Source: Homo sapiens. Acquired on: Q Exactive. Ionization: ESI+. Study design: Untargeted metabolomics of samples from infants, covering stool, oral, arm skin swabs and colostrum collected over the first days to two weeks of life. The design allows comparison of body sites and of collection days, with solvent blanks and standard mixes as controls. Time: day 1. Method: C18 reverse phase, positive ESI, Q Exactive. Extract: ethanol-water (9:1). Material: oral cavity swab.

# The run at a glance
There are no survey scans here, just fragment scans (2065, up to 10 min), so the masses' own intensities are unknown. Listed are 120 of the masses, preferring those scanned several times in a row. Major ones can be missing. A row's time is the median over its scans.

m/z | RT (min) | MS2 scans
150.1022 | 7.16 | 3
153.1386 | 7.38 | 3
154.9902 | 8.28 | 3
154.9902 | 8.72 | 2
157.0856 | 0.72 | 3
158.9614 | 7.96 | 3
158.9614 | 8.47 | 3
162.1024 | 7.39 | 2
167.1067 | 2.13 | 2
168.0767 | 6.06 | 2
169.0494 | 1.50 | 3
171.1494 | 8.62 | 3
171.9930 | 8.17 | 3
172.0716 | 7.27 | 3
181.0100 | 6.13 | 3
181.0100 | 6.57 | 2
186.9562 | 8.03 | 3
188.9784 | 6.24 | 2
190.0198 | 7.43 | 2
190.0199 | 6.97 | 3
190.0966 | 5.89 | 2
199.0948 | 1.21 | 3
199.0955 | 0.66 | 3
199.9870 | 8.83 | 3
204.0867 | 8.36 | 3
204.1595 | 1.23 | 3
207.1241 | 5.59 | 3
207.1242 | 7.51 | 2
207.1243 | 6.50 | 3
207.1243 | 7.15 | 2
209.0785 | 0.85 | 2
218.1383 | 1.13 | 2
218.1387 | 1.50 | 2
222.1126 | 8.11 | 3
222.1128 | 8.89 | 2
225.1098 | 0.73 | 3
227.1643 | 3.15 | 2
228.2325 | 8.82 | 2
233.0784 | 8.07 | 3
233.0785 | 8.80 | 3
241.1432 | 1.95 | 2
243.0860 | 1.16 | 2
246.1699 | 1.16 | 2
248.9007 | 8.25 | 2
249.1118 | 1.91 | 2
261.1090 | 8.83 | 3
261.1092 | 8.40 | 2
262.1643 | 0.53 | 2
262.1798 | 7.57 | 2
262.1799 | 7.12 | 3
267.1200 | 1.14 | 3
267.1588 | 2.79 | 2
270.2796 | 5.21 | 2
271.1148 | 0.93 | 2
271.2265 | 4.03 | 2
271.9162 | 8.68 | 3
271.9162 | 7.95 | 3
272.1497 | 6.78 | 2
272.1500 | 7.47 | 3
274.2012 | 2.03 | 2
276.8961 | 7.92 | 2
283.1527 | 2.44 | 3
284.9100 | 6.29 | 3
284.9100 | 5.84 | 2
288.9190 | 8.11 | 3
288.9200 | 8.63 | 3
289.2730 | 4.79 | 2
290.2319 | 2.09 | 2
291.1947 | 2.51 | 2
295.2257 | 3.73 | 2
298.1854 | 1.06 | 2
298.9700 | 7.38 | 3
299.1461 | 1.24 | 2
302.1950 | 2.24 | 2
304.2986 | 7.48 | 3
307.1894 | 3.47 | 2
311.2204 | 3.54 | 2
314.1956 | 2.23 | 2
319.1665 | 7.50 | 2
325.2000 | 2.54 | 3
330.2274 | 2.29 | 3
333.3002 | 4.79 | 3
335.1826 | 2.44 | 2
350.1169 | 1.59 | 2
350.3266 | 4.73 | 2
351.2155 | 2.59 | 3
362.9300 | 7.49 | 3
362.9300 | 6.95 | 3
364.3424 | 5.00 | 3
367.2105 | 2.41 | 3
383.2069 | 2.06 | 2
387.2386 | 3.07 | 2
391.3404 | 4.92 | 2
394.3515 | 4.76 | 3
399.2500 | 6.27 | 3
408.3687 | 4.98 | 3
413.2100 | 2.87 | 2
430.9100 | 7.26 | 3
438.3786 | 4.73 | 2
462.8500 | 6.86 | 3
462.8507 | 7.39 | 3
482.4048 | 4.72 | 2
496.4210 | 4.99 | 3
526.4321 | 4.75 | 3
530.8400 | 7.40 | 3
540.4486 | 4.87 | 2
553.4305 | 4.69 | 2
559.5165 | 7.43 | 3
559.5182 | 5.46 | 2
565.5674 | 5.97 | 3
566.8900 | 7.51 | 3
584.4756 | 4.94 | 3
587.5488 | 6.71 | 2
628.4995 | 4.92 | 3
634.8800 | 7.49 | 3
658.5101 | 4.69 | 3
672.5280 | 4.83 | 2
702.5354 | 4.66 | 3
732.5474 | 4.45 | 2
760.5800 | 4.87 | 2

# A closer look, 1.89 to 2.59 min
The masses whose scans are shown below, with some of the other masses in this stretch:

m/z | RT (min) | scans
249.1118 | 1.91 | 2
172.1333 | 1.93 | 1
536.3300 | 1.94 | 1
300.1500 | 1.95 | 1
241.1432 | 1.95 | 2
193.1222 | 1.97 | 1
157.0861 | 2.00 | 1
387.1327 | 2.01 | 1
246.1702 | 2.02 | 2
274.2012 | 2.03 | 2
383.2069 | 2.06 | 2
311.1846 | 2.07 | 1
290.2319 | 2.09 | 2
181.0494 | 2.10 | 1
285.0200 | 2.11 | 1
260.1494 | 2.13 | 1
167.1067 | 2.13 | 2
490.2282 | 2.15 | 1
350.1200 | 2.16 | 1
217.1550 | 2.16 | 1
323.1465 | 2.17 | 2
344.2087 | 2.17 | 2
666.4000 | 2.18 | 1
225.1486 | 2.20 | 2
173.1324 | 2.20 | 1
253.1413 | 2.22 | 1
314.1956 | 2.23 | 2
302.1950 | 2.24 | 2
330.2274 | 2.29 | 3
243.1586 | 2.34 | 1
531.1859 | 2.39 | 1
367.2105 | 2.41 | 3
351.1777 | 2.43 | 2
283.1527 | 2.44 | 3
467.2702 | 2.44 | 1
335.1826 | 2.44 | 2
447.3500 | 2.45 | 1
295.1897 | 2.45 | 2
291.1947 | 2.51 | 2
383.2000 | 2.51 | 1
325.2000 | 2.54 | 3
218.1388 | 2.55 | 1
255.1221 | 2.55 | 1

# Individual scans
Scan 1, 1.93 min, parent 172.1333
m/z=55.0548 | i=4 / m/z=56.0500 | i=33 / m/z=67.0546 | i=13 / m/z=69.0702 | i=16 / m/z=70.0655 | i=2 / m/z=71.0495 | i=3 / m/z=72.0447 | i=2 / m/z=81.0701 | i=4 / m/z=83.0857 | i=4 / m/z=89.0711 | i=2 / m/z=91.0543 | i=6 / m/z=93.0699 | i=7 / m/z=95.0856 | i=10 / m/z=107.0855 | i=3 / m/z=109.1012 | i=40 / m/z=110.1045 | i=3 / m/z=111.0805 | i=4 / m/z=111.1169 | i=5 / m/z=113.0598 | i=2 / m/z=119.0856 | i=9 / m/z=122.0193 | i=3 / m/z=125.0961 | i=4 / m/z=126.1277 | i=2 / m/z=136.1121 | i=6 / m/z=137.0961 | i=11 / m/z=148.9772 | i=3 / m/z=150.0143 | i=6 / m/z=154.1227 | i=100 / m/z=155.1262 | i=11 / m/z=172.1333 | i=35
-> Ion formula C9H18NO2+; adduct and structure open. (p = 1.00).
Peak formulas, by exact mass: 56.0500 = C3H6N+; 67.0546 = C5H7+; 69.0702 = C5H9+; 81.0701 = C6H9+; 83.0857 = C6H11+; 91.0543 = C7H7+; 93.0699 = C7H9+; 95.0856 = C7H11+; 109.1012 = C8H13+; 111.0805 = C7H11O+; 111.1169 = C8H15+; 119.0856 = C9H11+; 136.1121 = C9H14N+; 137.0961 = C9H13O+; 154.1227 = C9H16NO+; 172.1333 = C9H18NO2+ precursor

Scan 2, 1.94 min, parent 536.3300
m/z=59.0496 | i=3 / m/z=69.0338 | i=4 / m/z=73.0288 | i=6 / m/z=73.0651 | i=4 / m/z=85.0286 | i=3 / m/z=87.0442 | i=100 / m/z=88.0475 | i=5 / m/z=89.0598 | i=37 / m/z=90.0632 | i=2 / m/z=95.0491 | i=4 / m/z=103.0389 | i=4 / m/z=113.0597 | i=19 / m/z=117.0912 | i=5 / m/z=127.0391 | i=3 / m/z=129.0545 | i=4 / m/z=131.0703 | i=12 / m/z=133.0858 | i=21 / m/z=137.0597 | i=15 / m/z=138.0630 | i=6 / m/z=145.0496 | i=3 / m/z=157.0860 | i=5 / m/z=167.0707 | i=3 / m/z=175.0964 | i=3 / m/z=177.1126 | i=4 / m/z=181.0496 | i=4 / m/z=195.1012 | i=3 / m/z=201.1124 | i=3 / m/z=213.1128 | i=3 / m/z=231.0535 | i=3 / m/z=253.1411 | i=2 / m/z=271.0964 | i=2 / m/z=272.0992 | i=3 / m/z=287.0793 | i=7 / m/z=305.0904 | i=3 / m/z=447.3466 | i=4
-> C22H50NO13+; most likely C22H46O13 as [M+NH4]+. No structure assigned. (p = 0.81).
Peak formulas, by exact mass: 73.0288 = C3H5O2+; 87.0442 = C4H7O2+; 89.0598 = C4H9O2+; 103.0389 = C4H7O3+; 113.0597 = C6H9O2+; 117.0912 = C6H13O2+; 131.0703 = C6H11O3+; 133.0858 = C6H13O3+; 137.0597 = C8H9O2+; 157.0860 = C8H13O3+; 177.1126 = C8H17O4+; 181.0496 = C9H9O4+

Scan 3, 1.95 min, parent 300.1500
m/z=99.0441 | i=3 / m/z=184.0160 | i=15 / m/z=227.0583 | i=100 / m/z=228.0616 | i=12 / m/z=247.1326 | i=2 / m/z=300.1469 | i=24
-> [M+H]+ of C14H22ClN3O2: Metoclopramide, CCN(CC)CCNC(=O)c1cc(Cl)c(N)cc1OC. (p = 0.90). Likely class: Benzene and substituted derivatives.
Peak formulas, by exact mass: 184.0160 = C8H7ClNO2+ (*C(=O)c1cc(Cl)c(N)cc1OC); 227.0583 = C10H12ClN2O2+ (*CCNC(=O)c1cc(Cl)c(N)cc1OC); 300.1469 = C14H23ClN3O2+ precursor
Ranked candidates for C14H22ClN3O2 [M+H]+: Metoclopramide, CCN(CC)CCNC(=O)c1cc(Cl)c(N)cc1OC 0.90; something else 0.10

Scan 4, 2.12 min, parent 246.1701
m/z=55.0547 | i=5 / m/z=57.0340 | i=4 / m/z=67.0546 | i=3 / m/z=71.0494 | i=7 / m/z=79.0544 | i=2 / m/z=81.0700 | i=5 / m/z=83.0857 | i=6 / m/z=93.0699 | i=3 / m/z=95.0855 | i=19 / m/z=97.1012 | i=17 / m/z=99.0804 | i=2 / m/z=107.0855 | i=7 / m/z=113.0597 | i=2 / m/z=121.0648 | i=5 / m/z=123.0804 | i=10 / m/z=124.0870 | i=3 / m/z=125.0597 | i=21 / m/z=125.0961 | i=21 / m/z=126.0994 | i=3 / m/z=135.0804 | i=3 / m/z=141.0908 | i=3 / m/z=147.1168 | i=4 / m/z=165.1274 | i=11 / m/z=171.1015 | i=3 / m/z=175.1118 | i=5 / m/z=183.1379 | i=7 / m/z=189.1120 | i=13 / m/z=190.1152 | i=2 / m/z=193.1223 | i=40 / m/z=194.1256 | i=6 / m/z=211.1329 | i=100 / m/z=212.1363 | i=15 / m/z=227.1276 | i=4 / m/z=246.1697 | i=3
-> C12H24NO4+; most likely C12H20O4 as [M+NH4]+. No structure assigned. (p = 0.99).
Peak formulas, by exact mass: 55.0547 = C4H7+; 71.0494 = C4H7O+; 81.0700 = C6H9+; 83.0857 = C6H11+; 95.0855 = C7H11+; 97.1012 = C7H13+; 107.0855 = C8H11+; 121.0648 = C8H9O+; 123.0804 = C8H11O+; 125.0597 = C7H9O2+; 125.0961 = C8H13O+; 165.1274 = C11H17O+; 175.1118 = C12H15O+; 183.1379 = C11H19O2+; 189.1120 = C9H17O4+; 193.1223 = C12H17O2+; 211.1329 = C12H19O3+; 246.1697 = C12H24NO4+ precursor

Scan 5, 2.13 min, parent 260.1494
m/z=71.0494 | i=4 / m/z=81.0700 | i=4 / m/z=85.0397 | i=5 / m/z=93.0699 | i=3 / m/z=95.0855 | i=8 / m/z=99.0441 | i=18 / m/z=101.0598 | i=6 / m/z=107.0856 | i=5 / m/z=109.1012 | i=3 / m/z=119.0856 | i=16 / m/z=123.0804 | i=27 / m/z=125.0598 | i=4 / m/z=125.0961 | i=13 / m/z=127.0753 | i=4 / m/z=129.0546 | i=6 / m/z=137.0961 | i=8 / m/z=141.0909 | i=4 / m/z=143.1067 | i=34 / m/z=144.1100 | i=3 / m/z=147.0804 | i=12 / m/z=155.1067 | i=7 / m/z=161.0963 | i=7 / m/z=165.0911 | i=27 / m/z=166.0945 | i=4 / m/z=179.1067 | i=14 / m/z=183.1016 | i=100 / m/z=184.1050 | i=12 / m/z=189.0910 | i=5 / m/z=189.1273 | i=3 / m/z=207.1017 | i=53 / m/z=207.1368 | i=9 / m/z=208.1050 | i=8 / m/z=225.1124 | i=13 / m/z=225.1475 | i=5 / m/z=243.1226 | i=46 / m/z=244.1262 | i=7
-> Ion formula C12H22NO5+; adduct and structure open. (p = 1.00).
Peak formulas, by exact mass: 71.0494 = C4H7O+; 95.0855 = C7H11+; 99.0441 = C5H7O2+; 101.0598 = C5H9O2+; 107.0856 = C8H11+; 119.0856 = C9H11+; 123.0804 = C8H11O+; 125.0961 = C8H13O+; 127.0753 = C7H11O2+; 129.0546 = C6H9O3+; 137.0961 = C9H13O+; 143.1067 = C8H15O2+; 147.0804 = C10H11O+; 155.1067 = C9H15O2+; 161.0963 = C11H13O+; 165.0911 = C10H13O2+; 179.1067 = C11H15O2+; 183.1016 = C10H15O3+; 189.0910 = C12H13O2+; 207.1017 = C12H15O3+; 225.1124 = C12H17O4+; 243.1226 = C12H19O5+

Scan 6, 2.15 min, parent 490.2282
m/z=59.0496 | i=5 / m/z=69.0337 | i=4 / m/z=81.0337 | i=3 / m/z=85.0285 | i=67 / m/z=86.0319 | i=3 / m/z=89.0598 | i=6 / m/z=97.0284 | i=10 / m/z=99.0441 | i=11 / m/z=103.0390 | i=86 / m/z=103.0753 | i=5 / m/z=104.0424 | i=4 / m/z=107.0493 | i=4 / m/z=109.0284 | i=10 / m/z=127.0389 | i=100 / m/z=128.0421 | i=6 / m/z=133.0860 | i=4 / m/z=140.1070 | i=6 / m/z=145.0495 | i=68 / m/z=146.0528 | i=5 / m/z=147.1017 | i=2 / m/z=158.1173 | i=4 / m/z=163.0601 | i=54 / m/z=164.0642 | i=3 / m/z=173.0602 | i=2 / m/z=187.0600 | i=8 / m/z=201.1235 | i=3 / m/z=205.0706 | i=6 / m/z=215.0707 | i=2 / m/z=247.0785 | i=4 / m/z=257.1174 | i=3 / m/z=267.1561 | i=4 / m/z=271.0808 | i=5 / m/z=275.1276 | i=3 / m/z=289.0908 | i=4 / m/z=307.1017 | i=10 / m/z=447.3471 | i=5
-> Ion formula C22H36NO11+; adduct and structure open. (p = 1.00).
Peak formulas, by exact mass: 59.0496 = C3H7O+; 69.0337 = C4H5O+; 85.0285 = C4H5O2+; 89.0598 = C4H9O2+; 97.0284 = C5H5O2+; 99.0441 = C5H7O2+; 103.0390 = C4H7O3+; 103.0753 = C5H11O2+; 109.0284 = C6H5O2+; 127.0389 = C6H7O3+; 145.0495 = C6H9O4+; 158.1173 = C8H16NO2+; 163.0601 = C6H11O5+; 187.0600 = C8H11O5+; 205.0706 = C8H13O6+; 271.0808 = C12H15O7+; 289.0908 = C12H17O8+; 307.1017 = C12H19O9+

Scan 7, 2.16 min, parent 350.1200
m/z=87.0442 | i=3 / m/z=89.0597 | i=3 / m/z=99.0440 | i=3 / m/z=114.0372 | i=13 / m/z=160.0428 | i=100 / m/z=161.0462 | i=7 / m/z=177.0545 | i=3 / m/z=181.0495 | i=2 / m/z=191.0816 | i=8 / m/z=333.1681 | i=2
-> C16H20N3O4S+; most likely C16H19N3O4S as [M+H]+. No structure assigned. (p = 0.98).
Peak formulas, by exact mass: 114.0372 = C5H8NS+; 160.0428 = C6H10NO2S+; 191.0816 = C10H11N2O2+

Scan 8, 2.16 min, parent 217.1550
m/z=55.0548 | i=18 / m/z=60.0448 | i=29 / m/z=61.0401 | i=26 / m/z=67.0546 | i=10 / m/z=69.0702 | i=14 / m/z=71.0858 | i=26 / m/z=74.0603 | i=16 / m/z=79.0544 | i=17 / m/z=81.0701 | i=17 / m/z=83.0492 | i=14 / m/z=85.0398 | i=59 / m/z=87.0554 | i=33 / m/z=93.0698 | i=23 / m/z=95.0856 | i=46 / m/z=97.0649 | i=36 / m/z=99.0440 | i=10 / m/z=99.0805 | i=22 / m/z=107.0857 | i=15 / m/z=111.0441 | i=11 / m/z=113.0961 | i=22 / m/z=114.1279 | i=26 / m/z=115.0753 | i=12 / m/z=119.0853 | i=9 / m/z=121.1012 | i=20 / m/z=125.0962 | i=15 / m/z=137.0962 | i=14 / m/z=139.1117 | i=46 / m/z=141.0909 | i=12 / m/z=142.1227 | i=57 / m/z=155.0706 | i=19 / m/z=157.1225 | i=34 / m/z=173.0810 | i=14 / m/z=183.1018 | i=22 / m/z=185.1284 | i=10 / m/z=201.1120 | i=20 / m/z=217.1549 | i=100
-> C10H21N2O3+; most likely C10H20N2O3 as [M+H]+. No structure assigned. (p = 0.79).
Peak formulas, by exact mass: 55.0548 = C4H7+; 60.0448 = C2H6NO+; 67.0546 = C5H7+; 69.0702 = C5H9+; 71.0858 = C5H11+; 74.0603 = C3H8NO+; 79.0544 = C6H7+; 81.0701 = C6H9+; 83.0492 = C5H7O+; 85.0398 = C3H5N2O+; 87.0554 = C3H7N2O+; 93.0698 = C7H9+; 95.0856 = C7H11+; 97.0649 = C6H9O+; 99.0440 = C5H7O2+; 99.0805 = C6H11O+; 107.0857 = C8H11+; 111.0441 = C6H7O2+; 113.0961 = C7H13O+; 114.1279 = C7H16N+; 115.0753 = C6H11O2+; 119.0853 = C9H11+; 121.1012 = C9H13+; 125.0962 = C8H13O+; 137.0962 = C9H13O+; 139.1117 = C9H15O+; 141.0909 = C8H13O2+; 142.1227 = C8H16NO+; 157.1225 = C9H17O2+; 185.1284 = C9H17N2O2+; 217.1549 = C10H21N2O3+ precursor

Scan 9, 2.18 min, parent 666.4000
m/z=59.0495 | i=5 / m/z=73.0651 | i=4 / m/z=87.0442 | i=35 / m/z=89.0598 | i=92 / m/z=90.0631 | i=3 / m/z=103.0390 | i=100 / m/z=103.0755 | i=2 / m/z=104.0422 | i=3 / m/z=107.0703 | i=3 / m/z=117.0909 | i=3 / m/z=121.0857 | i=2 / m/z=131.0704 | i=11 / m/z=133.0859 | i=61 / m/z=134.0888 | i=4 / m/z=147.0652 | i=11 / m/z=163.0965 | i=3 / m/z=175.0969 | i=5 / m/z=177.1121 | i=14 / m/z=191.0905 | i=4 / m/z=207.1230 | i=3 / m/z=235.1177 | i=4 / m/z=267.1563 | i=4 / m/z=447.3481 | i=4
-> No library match. Candidate ion formulas, none certain: C39H56NO8+ 0.12. By mass alone: 103.0390 C4H7O3+, 89.0598 C4H9O2+, 87.0442 C4H7O2+.

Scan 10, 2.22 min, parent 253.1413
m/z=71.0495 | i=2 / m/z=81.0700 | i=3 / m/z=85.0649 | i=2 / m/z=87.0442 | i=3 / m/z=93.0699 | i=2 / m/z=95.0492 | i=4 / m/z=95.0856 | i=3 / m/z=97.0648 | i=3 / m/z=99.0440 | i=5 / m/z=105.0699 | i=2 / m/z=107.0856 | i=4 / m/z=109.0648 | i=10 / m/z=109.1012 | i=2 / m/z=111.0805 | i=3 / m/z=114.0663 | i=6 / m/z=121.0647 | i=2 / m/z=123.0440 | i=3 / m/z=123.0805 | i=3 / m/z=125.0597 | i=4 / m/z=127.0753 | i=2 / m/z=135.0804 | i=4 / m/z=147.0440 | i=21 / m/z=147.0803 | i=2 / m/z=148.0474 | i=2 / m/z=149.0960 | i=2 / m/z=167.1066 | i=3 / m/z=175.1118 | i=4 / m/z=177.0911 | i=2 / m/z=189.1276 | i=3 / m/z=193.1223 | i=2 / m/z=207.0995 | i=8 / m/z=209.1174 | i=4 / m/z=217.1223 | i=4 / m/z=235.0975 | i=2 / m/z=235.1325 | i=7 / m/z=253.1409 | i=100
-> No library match. No formula scored well. Losses from the precursor: C2H6O to 207.0995. By mass alone: 109.1012 C8H13+, 95.0856 C7H11+, 87.0442 C4H7O2+, 81.0700 C6H9+.

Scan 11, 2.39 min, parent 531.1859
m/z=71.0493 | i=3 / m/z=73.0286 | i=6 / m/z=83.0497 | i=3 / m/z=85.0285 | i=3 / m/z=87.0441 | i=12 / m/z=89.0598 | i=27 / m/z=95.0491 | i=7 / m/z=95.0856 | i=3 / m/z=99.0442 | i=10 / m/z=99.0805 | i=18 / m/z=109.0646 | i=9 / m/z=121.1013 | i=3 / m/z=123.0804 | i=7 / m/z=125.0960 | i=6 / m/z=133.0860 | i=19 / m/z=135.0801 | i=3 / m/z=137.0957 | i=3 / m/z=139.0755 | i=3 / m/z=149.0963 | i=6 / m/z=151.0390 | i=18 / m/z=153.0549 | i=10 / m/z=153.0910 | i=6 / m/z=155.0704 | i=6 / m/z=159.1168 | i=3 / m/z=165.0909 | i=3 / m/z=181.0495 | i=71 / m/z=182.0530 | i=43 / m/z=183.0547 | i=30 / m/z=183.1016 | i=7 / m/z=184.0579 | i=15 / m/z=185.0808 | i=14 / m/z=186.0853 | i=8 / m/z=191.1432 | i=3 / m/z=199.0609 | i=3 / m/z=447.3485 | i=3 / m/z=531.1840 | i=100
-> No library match. No formula scored well. By mass alone: 89.0598 C4H9O2+, 87.0441 C4H7O2+, 73.0286 C3H5O2+.

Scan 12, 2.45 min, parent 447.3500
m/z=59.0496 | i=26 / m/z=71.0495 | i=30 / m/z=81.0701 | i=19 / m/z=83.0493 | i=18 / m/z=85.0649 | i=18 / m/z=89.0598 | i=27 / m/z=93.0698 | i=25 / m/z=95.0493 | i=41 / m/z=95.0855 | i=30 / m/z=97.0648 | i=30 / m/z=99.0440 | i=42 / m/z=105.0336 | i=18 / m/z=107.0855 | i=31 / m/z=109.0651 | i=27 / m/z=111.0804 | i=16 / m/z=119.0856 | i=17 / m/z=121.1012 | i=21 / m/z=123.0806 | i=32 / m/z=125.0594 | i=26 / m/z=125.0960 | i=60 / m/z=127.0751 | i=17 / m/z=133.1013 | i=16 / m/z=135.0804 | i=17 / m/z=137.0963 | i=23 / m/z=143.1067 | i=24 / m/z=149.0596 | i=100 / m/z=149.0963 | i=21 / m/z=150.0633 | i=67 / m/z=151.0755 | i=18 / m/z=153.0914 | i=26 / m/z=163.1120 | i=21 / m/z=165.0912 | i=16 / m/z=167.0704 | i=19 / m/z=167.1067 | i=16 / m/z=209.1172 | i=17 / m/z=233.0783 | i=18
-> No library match. No formula scored well. By mass alone: 133.1013 C10H13+, 121.1012 C9H13+, 119.0856 C9H11+, 107.0855 C8H11+, 95.0855 C7H11+, 93.0698 C7H9+, 89.0598 C4H9O2+, 81.0701 C6H9+, 59.0496 C3H7O+.

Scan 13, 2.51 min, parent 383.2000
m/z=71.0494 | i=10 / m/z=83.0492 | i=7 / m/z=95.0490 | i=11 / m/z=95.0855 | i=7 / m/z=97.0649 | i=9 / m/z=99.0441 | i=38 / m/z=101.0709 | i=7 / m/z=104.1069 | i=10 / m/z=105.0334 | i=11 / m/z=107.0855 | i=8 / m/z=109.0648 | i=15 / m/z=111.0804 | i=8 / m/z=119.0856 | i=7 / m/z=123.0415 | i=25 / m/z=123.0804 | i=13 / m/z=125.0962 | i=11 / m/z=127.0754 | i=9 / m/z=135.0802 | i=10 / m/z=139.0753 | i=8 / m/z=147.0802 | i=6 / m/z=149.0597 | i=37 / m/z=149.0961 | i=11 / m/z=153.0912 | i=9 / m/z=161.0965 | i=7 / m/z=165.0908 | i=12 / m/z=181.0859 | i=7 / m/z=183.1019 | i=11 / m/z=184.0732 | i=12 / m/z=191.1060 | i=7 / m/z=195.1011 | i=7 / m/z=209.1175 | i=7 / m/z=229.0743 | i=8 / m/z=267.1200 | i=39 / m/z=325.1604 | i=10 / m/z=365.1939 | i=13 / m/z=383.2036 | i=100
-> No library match. No formula scored well. By mass alone: 119.0856 C9H11+, 107.0855 C8H11+, 104.1069 C5H14NO+, 101.0709 C4H9N2O+, 95.0855 C7H11+.

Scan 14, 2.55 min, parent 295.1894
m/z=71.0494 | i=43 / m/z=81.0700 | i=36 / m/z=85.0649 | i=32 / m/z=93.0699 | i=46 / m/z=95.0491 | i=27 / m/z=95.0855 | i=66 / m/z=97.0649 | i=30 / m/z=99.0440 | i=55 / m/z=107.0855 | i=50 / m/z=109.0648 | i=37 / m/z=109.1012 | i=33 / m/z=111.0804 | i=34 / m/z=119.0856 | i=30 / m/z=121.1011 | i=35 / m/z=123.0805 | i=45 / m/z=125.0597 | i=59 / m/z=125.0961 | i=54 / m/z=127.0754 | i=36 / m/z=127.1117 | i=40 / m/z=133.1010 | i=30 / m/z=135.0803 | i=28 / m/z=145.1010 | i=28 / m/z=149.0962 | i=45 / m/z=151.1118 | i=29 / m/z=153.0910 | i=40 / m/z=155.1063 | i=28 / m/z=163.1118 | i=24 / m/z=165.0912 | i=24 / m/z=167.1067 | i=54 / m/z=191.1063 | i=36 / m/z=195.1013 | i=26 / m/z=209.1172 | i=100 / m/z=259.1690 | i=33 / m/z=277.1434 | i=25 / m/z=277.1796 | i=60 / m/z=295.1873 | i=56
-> C17H27O4+; most likely C17H26O4 as [M+H]+. No structure assigned. (p = 0.84).
Peak formulas, by exact mass: 71.0494 = C4H7O+; 81.0700 = C6H9+; 85.0649 = C5H9O+; 93.0699 = C7H9+; 95.0491 = C6H7O+; 95.0855 = C7H11+; 97.0649 = C6H9O+; 99.0440 = C5H7O2+; 107.0855 = C8H11+; 109.0648 = C7H9O+; 109.1012 = C8H13+; 111.0804 = C7H11O+; 119.0856 = C9H11+; 121.1011 = C9H13+; 123.0805 = C8H11O+; 125.0597 = C7H9O2+; 125.0961 = C8H13O+; 127.0754 = C7H11O2+; 127.1117 = C8H15O+; 133.1010 = C10H13+; 135.0803 = C9H11O+; 145.1010 = C11H13+; 149.0962 = C10H13O+; 151.1118 = C10H15O+; 153.0910 = C9H13O2+; 155.1063 = C9H15O2+; 163.1118 = C11H15O+; 165.0912 = C10H13O2+; 167.1067 = C10H15O2+; 191.1063 = C12H15O2+; 195.1013 = C11H15O3+; 209.1172 = C12H17O3+; 259.1690 = C17H23O2+; 277.1796 = C17H25O3+; 295.1873 = C17H27O4+ precursor

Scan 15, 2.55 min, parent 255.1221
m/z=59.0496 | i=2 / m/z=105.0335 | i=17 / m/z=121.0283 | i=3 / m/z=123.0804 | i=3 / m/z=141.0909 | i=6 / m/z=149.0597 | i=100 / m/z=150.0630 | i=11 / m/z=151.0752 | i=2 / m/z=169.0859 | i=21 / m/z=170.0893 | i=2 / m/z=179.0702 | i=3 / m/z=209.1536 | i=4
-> Tentatively 2-[2-(2-hydroxyethoxy)ethoxy]ethyl benzoate, O=C(OCCOCCOCCO)c1ccccc1 (C13H18O5, [M+H]+). (p = 0.62). Likely class: Benzene and substituted derivatives.
Peak formulas, by exact mass: 105.0335 = C7H5O+; 141.0909 = C8H13O2+; 149.0597 = C9H9O2+; 169.0859 = C9H13O3+
Ranked candidates for C13H18O5 [M+H]+: 2-[2-(2-hydroxyethoxy)ethoxy]ethyl benzoate, O=C(OCCOCCOCCO)c1ccccc1 0.62; something else 0.38

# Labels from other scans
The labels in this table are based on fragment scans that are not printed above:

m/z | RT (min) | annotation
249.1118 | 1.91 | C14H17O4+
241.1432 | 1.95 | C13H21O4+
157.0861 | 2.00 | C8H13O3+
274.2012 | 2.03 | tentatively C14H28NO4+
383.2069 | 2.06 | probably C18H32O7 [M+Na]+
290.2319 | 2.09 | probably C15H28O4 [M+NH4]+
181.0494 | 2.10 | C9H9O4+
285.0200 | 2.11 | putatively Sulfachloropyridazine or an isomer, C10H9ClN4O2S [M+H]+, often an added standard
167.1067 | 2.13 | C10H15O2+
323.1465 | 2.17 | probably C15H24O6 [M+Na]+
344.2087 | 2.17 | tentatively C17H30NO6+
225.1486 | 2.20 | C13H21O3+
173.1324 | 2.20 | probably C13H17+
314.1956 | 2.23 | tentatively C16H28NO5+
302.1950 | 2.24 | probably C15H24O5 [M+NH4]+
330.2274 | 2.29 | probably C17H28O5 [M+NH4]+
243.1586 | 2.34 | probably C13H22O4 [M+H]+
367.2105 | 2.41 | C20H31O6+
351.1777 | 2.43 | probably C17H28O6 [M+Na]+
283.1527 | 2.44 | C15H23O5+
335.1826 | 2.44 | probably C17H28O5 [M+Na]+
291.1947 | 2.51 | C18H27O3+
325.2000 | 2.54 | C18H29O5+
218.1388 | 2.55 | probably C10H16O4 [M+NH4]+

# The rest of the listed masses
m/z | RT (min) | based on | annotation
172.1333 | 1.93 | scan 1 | C9H18NO2+
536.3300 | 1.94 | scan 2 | probably C22H46O13 [M+NH4]+, in a PEG-type series, so probably a contaminant
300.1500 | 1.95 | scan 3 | Metoclopramide, C14H22ClN3O2 [M+H]+
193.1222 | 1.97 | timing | probably [M+H-2H2O]+ of the molecule that gives 246.1702 (C12H20O4)
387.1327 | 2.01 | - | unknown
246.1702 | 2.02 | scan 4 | probably C12H20O4 [M+NH4]+
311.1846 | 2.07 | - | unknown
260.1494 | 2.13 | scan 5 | C12H22NO5+
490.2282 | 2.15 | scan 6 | C22H36NO11+
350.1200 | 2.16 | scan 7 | probably C16H19N3O4S [M+H]+
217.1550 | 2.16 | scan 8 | probably C10H20N2O3 [M+H]+
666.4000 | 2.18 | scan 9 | unknown
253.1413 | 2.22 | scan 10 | unknown
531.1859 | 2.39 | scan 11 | unknown
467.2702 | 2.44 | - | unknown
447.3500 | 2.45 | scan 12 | unknown
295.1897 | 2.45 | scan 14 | probably C17H26O4 [M+H]+
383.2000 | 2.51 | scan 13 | unknown
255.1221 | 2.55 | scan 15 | tentatively 2-[2-(2-hydroxyethoxy)ethoxy]ethyl benzoate, C13H18O5 [M+H]+, usually a lab contaminant

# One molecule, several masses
- At 2.02 min, 2 masses probably come from one molecule, C12H20O4: 246.1702 [M+NH4]+ and 193.1222 [M+H-2H2O]+.